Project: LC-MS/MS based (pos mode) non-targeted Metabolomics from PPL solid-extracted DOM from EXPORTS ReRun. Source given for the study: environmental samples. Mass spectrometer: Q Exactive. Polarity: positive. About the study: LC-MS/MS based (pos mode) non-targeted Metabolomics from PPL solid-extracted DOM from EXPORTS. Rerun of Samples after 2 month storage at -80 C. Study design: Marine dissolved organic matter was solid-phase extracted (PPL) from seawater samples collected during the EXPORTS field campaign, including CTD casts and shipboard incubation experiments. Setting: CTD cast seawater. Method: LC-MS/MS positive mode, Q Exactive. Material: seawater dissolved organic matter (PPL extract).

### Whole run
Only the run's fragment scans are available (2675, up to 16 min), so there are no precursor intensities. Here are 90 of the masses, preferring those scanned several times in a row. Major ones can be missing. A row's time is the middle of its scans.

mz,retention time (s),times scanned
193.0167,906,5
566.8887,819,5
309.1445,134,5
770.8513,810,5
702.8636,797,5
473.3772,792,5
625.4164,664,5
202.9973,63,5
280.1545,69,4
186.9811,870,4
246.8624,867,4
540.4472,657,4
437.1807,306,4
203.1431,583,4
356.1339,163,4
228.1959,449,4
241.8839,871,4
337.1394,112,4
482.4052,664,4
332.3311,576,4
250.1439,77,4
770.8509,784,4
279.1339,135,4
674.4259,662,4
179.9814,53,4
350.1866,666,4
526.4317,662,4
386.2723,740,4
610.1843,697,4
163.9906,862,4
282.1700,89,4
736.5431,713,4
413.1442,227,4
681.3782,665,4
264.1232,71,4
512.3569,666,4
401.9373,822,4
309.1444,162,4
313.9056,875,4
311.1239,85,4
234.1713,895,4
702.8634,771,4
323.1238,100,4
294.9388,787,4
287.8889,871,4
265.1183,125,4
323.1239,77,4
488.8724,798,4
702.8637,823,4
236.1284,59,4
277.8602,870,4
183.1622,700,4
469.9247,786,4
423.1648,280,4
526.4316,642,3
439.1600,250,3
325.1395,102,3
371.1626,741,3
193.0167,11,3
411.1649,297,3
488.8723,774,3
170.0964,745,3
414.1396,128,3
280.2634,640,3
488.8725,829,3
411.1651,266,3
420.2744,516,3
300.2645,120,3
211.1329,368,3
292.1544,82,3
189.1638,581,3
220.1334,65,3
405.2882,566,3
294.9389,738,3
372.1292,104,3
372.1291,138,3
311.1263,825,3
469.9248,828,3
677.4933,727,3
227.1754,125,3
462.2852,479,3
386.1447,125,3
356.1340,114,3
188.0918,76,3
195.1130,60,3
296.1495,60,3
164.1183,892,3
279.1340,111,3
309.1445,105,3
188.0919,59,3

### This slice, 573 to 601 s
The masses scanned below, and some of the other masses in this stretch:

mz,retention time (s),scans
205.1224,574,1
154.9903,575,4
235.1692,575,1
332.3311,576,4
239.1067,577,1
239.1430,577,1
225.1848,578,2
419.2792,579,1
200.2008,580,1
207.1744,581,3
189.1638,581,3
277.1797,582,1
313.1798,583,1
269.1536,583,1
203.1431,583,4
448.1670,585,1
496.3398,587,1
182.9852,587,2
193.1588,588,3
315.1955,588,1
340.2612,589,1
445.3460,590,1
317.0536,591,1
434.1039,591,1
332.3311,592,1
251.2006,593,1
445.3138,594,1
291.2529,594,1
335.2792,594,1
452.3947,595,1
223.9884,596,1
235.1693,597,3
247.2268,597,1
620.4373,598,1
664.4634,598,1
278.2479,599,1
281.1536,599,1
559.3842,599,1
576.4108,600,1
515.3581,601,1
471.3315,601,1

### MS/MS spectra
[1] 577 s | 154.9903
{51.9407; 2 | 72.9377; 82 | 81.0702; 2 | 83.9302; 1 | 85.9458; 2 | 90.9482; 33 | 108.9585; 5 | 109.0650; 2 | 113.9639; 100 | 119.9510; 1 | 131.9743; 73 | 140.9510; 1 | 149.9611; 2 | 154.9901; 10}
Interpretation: Likely inorganic or metal-containing ion. (p = 0.80)

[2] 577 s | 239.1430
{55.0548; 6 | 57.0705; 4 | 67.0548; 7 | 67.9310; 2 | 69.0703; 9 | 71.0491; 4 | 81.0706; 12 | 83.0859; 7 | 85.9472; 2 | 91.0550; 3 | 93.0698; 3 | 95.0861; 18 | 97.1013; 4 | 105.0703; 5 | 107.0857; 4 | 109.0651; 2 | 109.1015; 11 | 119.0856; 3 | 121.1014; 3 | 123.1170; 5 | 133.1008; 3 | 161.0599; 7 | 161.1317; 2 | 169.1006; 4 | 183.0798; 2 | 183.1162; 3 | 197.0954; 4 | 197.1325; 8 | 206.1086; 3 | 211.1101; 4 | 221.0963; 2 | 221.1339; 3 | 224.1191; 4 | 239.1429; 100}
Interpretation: The ion is C17H19O+. (p = 0.98).
Peak assignments:
55.0548: C4H7+
57.0705: C4H9+
67.0548: C5H7+
69.0703: C5H9+
71.0491: C4H7O+
81.0706: C6H9+
83.0859: C6H11+
91.0550: C7H7+
93.0698: C7H9+
95.0861: C7H11+
97.1013: C7H13+
105.0703: C8H9+
107.0857: C8H11+
109.0651: C7H9O+
109.1015: C8H13+
119.0856: C9H11+
121.1014: C9H13+
123.1170: C9H15+
133.1008: C10H13+
169.1006: C13H13+ (loss of C4H6O)
183.0798: C13H11O+ (loss of C4H8)
197.1325: C15H17+ (loss of C2H2O)
206.1086: C16H14+•
221.1339: C17H17+ (loss of H2O)
224.1191: C16H16O+•
239.1429: precursor

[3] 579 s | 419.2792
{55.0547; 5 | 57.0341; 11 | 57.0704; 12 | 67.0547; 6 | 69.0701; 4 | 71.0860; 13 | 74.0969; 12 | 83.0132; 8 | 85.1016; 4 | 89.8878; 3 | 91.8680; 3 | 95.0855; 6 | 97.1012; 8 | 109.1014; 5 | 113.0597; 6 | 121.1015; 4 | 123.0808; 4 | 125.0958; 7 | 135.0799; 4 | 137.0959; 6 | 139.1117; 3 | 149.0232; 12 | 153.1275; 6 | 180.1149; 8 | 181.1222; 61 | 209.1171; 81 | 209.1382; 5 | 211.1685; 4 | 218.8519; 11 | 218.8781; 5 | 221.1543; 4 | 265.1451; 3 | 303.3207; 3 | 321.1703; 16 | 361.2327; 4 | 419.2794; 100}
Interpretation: Likely smenopyrone, CCc1oc(C(C)C(O)C(C)C2=C(C)C(=O)C(C)C(C(C)CC)O2)c(C)c(=O)c1C or a close isomer (C25H38O5, [M+H]+). (p = 0.80).
Structure candidates for C25H38O5 [M+H]+, most likely first:
smenopyrone, CCc1oc(C(C)C(O)C(C)C2=C(C)C(=O)C(C)C(C(C)CC)O2)c(C)c(=O)c1C: 45%
something else: 55%
Peak assignments:
55.0547: C4H7+
57.0341: C3H5O+
57.0704: C4H9+
67.0547: C5H7+
69.0701: C5H9+
71.0860: C5H11+
83.0132: C4H3O2+
85.1016: C6H13+
95.0855: C7H11+
97.1012: C7H13+
109.1014: C8H13+
113.0597: C6H9O2+
121.1015: C9H13+
123.0808: C8H11O+
125.0958: C8H13O+
135.0799: C9H11O+
137.0959: C9H13O+
139.1117: C9H15O+
149.0232: C8H5O3+
153.1275: C10H17O+
181.1222: C11H17O2+
209.1171: C12H17O3+
209.1382: C9H21O5+
221.1543: C14H21O2+
321.1703: C18H25O5+ (loss of C7H14)
419.2794: precursor

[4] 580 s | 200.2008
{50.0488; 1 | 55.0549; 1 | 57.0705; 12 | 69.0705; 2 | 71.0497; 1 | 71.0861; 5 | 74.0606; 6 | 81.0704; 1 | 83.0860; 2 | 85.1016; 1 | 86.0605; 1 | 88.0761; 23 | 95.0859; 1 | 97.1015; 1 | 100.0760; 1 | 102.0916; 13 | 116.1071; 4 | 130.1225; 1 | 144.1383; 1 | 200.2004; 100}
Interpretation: Likely Dodecanamide, CCCCCCCCCCCC(N)=O or a close isomer (C12H25NO, [M+H]+). (p = 0.76).
Peak assignments:
57.0705: C4H9+
69.0705: C5H9+
71.0497: C4H7O+
71.0861: C5H11+
74.0606: C3H8NO+
83.0860: C6H11+
85.1016: C6H13+
88.0761: C4H10NO+
100.0760: C5H10NO+
102.0916: C5H12NO+ (loss of C7H14)
116.1071: C6H14NO+ (loss of C6H12)
130.1225: C7H16NO+ (loss of C5H10)
200.2004: precursor

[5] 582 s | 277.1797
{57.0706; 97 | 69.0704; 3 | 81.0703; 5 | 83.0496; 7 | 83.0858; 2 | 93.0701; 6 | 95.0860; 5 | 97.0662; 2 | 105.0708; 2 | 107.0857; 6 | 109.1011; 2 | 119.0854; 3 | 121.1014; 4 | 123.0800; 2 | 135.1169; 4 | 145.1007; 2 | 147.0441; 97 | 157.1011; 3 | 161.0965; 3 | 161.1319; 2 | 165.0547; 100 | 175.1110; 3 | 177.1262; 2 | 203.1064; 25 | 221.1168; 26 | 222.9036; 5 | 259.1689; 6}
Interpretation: [M+H]+ of C17H24O3, probably 3,5-Di-tert-butyl-4-hydroxycinnamic acid, (E)-, CC(C)(C)c1cc(C=CC(=O)O)cc(C(C)(C)C)c1O. (p = 0.70).
Structure candidates for C17H24O3 [M+H]+, most likely first:
3,5-Di-tert-butyl-4-hydroxycinnamic acid, (E)-, CC(C)(C)c1cc(C=CC(=O)O)cc(C(C)(C)C)c1O: 70%
6,8-ditert-butyl-2-hydroxy-2,3-dihydrochromen-4-one, CC(C)(C)c1cc2c(c(C(C)(C)C)c1)OC(O)CC2=O: 4%
something else: 26%
Peak assignments:
57.0706: C4H9+
81.0703: C6H9+
83.0496: C5H7O+
93.0701: C7H9+
95.0860: C7H11+
107.0857: C8H11+
121.1014: C9H13+
147.0441: C9H7O2+ coumaroyl acylium
165.0547: C9H9O3+
203.1064: C13H15O2+ (loss of C4H10O)
221.1168: C13H17O3+ (loss of C4H8)
259.1689: C17H23O2+ (loss of H2O)

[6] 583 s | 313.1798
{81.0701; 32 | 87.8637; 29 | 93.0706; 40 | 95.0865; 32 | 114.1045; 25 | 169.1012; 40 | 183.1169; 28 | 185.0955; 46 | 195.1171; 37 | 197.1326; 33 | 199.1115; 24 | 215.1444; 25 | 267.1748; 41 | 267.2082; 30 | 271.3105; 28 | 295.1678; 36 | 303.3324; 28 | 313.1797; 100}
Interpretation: The ion is C20H25O3+. (p = 0.98).
Peak assignments:
81.0701: C6H9+
93.0706: C7H9+
95.0865: C7H11+
169.1012: C13H13+
183.1169: C14H15+
195.1171: C15H15+
197.1326: C15H17+
199.1115: C14H15O+
215.1444: C15H19O+ (loss of C5H6O2)
267.1748: C19H23O+ (loss of CH2O2)
313.1797: precursor

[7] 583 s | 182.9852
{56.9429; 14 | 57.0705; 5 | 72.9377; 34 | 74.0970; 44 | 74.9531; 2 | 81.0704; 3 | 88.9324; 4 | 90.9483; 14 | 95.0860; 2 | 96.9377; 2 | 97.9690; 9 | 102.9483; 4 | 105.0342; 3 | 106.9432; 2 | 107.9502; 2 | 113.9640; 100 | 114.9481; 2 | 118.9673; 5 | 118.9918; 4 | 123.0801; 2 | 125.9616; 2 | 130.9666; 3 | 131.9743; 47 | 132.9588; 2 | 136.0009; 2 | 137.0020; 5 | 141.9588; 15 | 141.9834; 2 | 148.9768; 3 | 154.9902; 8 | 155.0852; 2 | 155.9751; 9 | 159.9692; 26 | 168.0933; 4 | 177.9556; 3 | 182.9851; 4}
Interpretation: Likely inorganic or metal-containing ion. (p = 0.80)

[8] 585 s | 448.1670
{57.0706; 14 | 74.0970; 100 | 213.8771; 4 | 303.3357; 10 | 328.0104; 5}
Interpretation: By mass alone: 74.0970 C4H12N+. Candidate ion formulas, none certain: C15H30NO14+, score 0.10.

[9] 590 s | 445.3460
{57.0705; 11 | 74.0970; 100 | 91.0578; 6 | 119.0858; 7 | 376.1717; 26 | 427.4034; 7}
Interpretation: By mass alone: 119.0858 C9H11+, 74.0970 C4H12N+. Candidate ion formulas, none certain: C24H49N2O3S+, score 0.09.

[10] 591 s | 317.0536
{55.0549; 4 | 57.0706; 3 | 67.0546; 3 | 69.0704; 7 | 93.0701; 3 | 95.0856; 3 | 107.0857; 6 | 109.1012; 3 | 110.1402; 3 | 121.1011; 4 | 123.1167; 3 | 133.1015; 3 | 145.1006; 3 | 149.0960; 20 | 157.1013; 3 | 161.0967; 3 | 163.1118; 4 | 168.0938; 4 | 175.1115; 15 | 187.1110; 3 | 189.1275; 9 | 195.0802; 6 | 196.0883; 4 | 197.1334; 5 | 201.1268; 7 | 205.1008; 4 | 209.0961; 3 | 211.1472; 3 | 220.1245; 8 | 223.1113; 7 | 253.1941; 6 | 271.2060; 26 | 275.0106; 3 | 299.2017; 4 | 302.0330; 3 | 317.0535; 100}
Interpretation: By mass alone: 109.1012 C8H13+, 107.0857 C8H11+, 95.0856 C7H11+, 93.0701 C7H9+, 69.0704 C5H9+, 67.0546 C5H7+.

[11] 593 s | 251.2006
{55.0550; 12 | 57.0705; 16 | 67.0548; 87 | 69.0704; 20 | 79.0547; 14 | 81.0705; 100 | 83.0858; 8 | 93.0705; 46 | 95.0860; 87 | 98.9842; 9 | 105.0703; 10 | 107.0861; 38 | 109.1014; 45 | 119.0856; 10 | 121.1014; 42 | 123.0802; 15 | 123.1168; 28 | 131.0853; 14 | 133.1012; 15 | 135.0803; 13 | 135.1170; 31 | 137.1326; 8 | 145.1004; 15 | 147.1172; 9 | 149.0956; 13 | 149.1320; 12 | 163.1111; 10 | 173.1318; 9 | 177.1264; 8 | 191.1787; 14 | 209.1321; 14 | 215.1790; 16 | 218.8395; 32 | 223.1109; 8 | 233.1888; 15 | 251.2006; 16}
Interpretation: The ion is C16H27O2+. (p = 1.00).
Peak assignments:
55.0550: C4H7+
57.0705: C4H9+
67.0548: C5H7+
69.0704: C5H9+
79.0547: C6H7+
81.0705: C6H9+
83.0858: C6H11+
93.0705: C7H9+
95.0860: C7H11+
105.0703: C8H9+
107.0861: C8H11+
109.1014: C8H13+
119.0856: C9H11+
121.1014: C9H13+
123.0802: C8H11O+
123.1168: C9H15+
131.0853: C10H11+
133.1012: C10H13+
135.0803: C9H11O+
135.1170: C10H15+
137.1326: C10H17+
147.1172: C11H15+
149.0956: C10H13O+
149.1320: C11H17+
163.1111: C11H15O+ (loss of C5H12O)
215.1790: C16H23+ (loss of 2 H2O)
251.2006: precursor

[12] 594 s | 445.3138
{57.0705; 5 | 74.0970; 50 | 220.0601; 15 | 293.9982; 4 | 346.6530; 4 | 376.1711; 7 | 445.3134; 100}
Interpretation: The ion is C22H46NaO7+. Another ion of the same compound would help confirm this.

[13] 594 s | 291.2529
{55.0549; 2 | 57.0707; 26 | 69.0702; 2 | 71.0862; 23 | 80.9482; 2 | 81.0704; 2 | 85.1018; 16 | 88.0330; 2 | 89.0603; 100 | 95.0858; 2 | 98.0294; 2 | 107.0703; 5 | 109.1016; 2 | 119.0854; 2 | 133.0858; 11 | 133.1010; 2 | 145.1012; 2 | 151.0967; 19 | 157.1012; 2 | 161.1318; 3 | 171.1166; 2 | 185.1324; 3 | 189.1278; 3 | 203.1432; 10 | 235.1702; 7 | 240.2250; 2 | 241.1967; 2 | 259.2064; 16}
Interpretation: [M+H]+ of C16H34O4; a weak lead is 2-[2-(2-decoxyethoxy)ethoxy]ethanol, CCCCCCCCCCOCCOCCOCCO or something close to it. (p = 0.51).
Peak assignments:
57.0707: C4H9+
71.0862: C5H11+
85.1018: C6H13+
107.0703: C4H11O3+
151.0967: C6H15O4+

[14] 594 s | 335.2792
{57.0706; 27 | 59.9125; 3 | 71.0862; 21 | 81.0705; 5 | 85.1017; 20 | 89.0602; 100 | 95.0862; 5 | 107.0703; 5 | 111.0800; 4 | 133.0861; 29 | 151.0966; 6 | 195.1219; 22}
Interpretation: [M+H]+ of C18H38O5; a weak lead is 2-[2-[2-(2-decoxyethoxy)ethoxy]ethoxy]ethanol, CCCCCCCCCCOCCOCCOCCOCCO or something close to it. (p = 0.69).
Peak assignments:
57.0706: C4H9+
71.0862: C5H11+
81.0705: C6H9+
85.1017: C6H13+
95.0862: C7H11+
107.0703: C4H11O3+
111.0800: C7H11O+
151.0966: C6H15O4+

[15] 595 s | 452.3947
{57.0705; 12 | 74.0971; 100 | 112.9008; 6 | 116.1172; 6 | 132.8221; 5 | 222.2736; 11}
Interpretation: Tentative composition C24H54NO6+. (p = 0.57).
Peak assignments:
57.0705: C4H9+

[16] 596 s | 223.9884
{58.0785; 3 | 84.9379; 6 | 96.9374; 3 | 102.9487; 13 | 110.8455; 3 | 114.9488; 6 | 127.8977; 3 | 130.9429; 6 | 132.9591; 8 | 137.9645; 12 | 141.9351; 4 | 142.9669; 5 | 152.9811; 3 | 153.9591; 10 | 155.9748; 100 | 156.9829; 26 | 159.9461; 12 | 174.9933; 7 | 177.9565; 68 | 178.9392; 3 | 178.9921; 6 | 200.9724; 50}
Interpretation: Likely inorganic or metal-containing ion. (p = 0.80)

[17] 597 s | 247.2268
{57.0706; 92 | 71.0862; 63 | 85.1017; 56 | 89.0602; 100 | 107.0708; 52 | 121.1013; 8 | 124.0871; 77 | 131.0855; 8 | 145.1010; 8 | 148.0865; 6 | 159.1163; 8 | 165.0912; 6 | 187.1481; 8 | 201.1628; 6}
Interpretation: Ion C14H31O3+, likely [M+H]+ of C14H30O3; structure open. (p = 0.97).
Structure candidates for C14H30O3 [M+H]+, most likely first:
2-(2-decoxyethoxy)ethanol, CCCCCCCCCCOCCOCCO: 41%
something else: 59%
Peak assignments:
57.0706: C4H9+
71.0862: C5H11+
85.1017: C6H13+
107.0708: C4H11O3+
121.1013: C9H13+

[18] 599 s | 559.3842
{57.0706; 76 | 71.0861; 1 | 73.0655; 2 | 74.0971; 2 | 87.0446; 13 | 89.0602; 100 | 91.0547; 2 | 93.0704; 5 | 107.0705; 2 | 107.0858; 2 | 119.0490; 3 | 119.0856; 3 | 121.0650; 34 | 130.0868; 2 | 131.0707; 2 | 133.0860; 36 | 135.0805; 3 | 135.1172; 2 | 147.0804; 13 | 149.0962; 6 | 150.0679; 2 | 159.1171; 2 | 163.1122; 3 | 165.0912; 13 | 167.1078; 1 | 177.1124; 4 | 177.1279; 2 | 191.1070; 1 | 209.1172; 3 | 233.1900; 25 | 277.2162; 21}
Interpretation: [M+H]+ of C30H54O9, probably Anapoe-X-114, CC(C)(C)CC(C)(C)c1ccc(OCCOCCOCCOCCOCCOCCOCCOCCO)cc1. (p = 0.70). Class: Benzene and substituted derivatives.
Structure candidates for C30H54O9 [M+H]+, most likely first:
Anapoe-X-114, CC(C)(C)CC(C)(C)c1ccc(OCCOCCOCCOCCOCCOCCOCCOCCO)cc1: 70%
something else: 30%
Peak assignments:
57.0706: C4H9+
87.0446: C4H7O2+
89.0602: C4H9O2+
93.0704: C7H9+
121.0650: C8H9O+
133.0860: C6H13O3+
147.0804: C10H11O+
149.0962: C10H13O+
165.0912: C10H13O2+
177.1124: C8H17O4+
233.1900: C16H25O+
277.2162: C18H29O2+

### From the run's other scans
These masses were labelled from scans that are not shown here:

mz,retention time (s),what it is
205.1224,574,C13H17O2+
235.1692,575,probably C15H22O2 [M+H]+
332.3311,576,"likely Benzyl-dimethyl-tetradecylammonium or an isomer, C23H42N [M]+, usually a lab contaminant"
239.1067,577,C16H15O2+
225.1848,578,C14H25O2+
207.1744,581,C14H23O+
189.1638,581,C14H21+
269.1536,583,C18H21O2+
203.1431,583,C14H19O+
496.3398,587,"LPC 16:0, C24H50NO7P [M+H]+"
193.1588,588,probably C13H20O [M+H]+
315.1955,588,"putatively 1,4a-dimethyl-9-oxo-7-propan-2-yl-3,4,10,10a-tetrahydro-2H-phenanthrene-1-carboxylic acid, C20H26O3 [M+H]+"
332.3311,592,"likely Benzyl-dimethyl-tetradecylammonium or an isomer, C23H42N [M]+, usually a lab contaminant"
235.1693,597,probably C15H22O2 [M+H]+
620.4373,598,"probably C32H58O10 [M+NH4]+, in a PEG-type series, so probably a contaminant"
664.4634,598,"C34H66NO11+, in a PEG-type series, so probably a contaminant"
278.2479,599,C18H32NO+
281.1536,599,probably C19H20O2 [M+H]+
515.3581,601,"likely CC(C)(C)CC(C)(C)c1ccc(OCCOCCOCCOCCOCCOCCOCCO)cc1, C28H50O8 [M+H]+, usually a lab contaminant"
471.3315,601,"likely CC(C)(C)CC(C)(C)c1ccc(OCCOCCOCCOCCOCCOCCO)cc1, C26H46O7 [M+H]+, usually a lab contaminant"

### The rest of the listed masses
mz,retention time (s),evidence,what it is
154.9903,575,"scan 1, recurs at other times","probably an inorganic or metal-containing ion (perhaps background, or a peak's tail)"
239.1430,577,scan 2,C17H19O+
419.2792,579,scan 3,"likely smenopyrone or an isomer, C25H38O5 [M+H]+"
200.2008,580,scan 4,"likely Dodecanamide or an isomer, C12H25NO [M+H]+, usually a lab contaminant"
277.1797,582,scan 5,"likely 3,5-Di-tert-butyl-4-hydroxycinnamic acid, (E)-, C17H24O3 [M+H]+, usually a lab contaminant"
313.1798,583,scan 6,C20H25O3+
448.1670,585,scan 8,unknown
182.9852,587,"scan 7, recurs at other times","probably an inorganic or metal-containing ion (perhaps background, or a peak's tail)"
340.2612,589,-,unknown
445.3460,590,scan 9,unknown
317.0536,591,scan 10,unknown
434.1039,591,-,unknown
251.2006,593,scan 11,C16H27O2+
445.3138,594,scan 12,probably C22H46NaO7+
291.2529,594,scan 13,"tentatively 2-[2-(2-decoxyethoxy)ethoxy]ethanol or an isomer, C16H34O4 [M+H]+, usually a lab contaminant"
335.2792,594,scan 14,"tentatively 2-[2-[2-(2-decoxyethoxy)ethoxy]ethoxy]ethanol or an isomer, C18H38O5 [M+H]+, usually a lab contaminant"
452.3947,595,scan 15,tentatively C24H54NO6+
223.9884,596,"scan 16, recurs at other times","probably an inorganic or metal-containing ion (perhaps background, or a peak's tail)"
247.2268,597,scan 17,probably C14H30O3 [M+H]+
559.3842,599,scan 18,"likely Anapoe-X-114, C30H54O9 [M+H]+, usually a lab contaminant"
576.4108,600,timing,"probably [M+NH4]+ of the molecule that gives 559.3842 (likely Anapoe-X-114), usually a lab contaminant"

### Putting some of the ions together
- At 599 s, 2 masses probably come from one molecule, likely Anapoe-X-114 (C30H54O9), usually a lab contaminant: 559.3842 [M+H]+ and 576.4108 [M+NH4]+.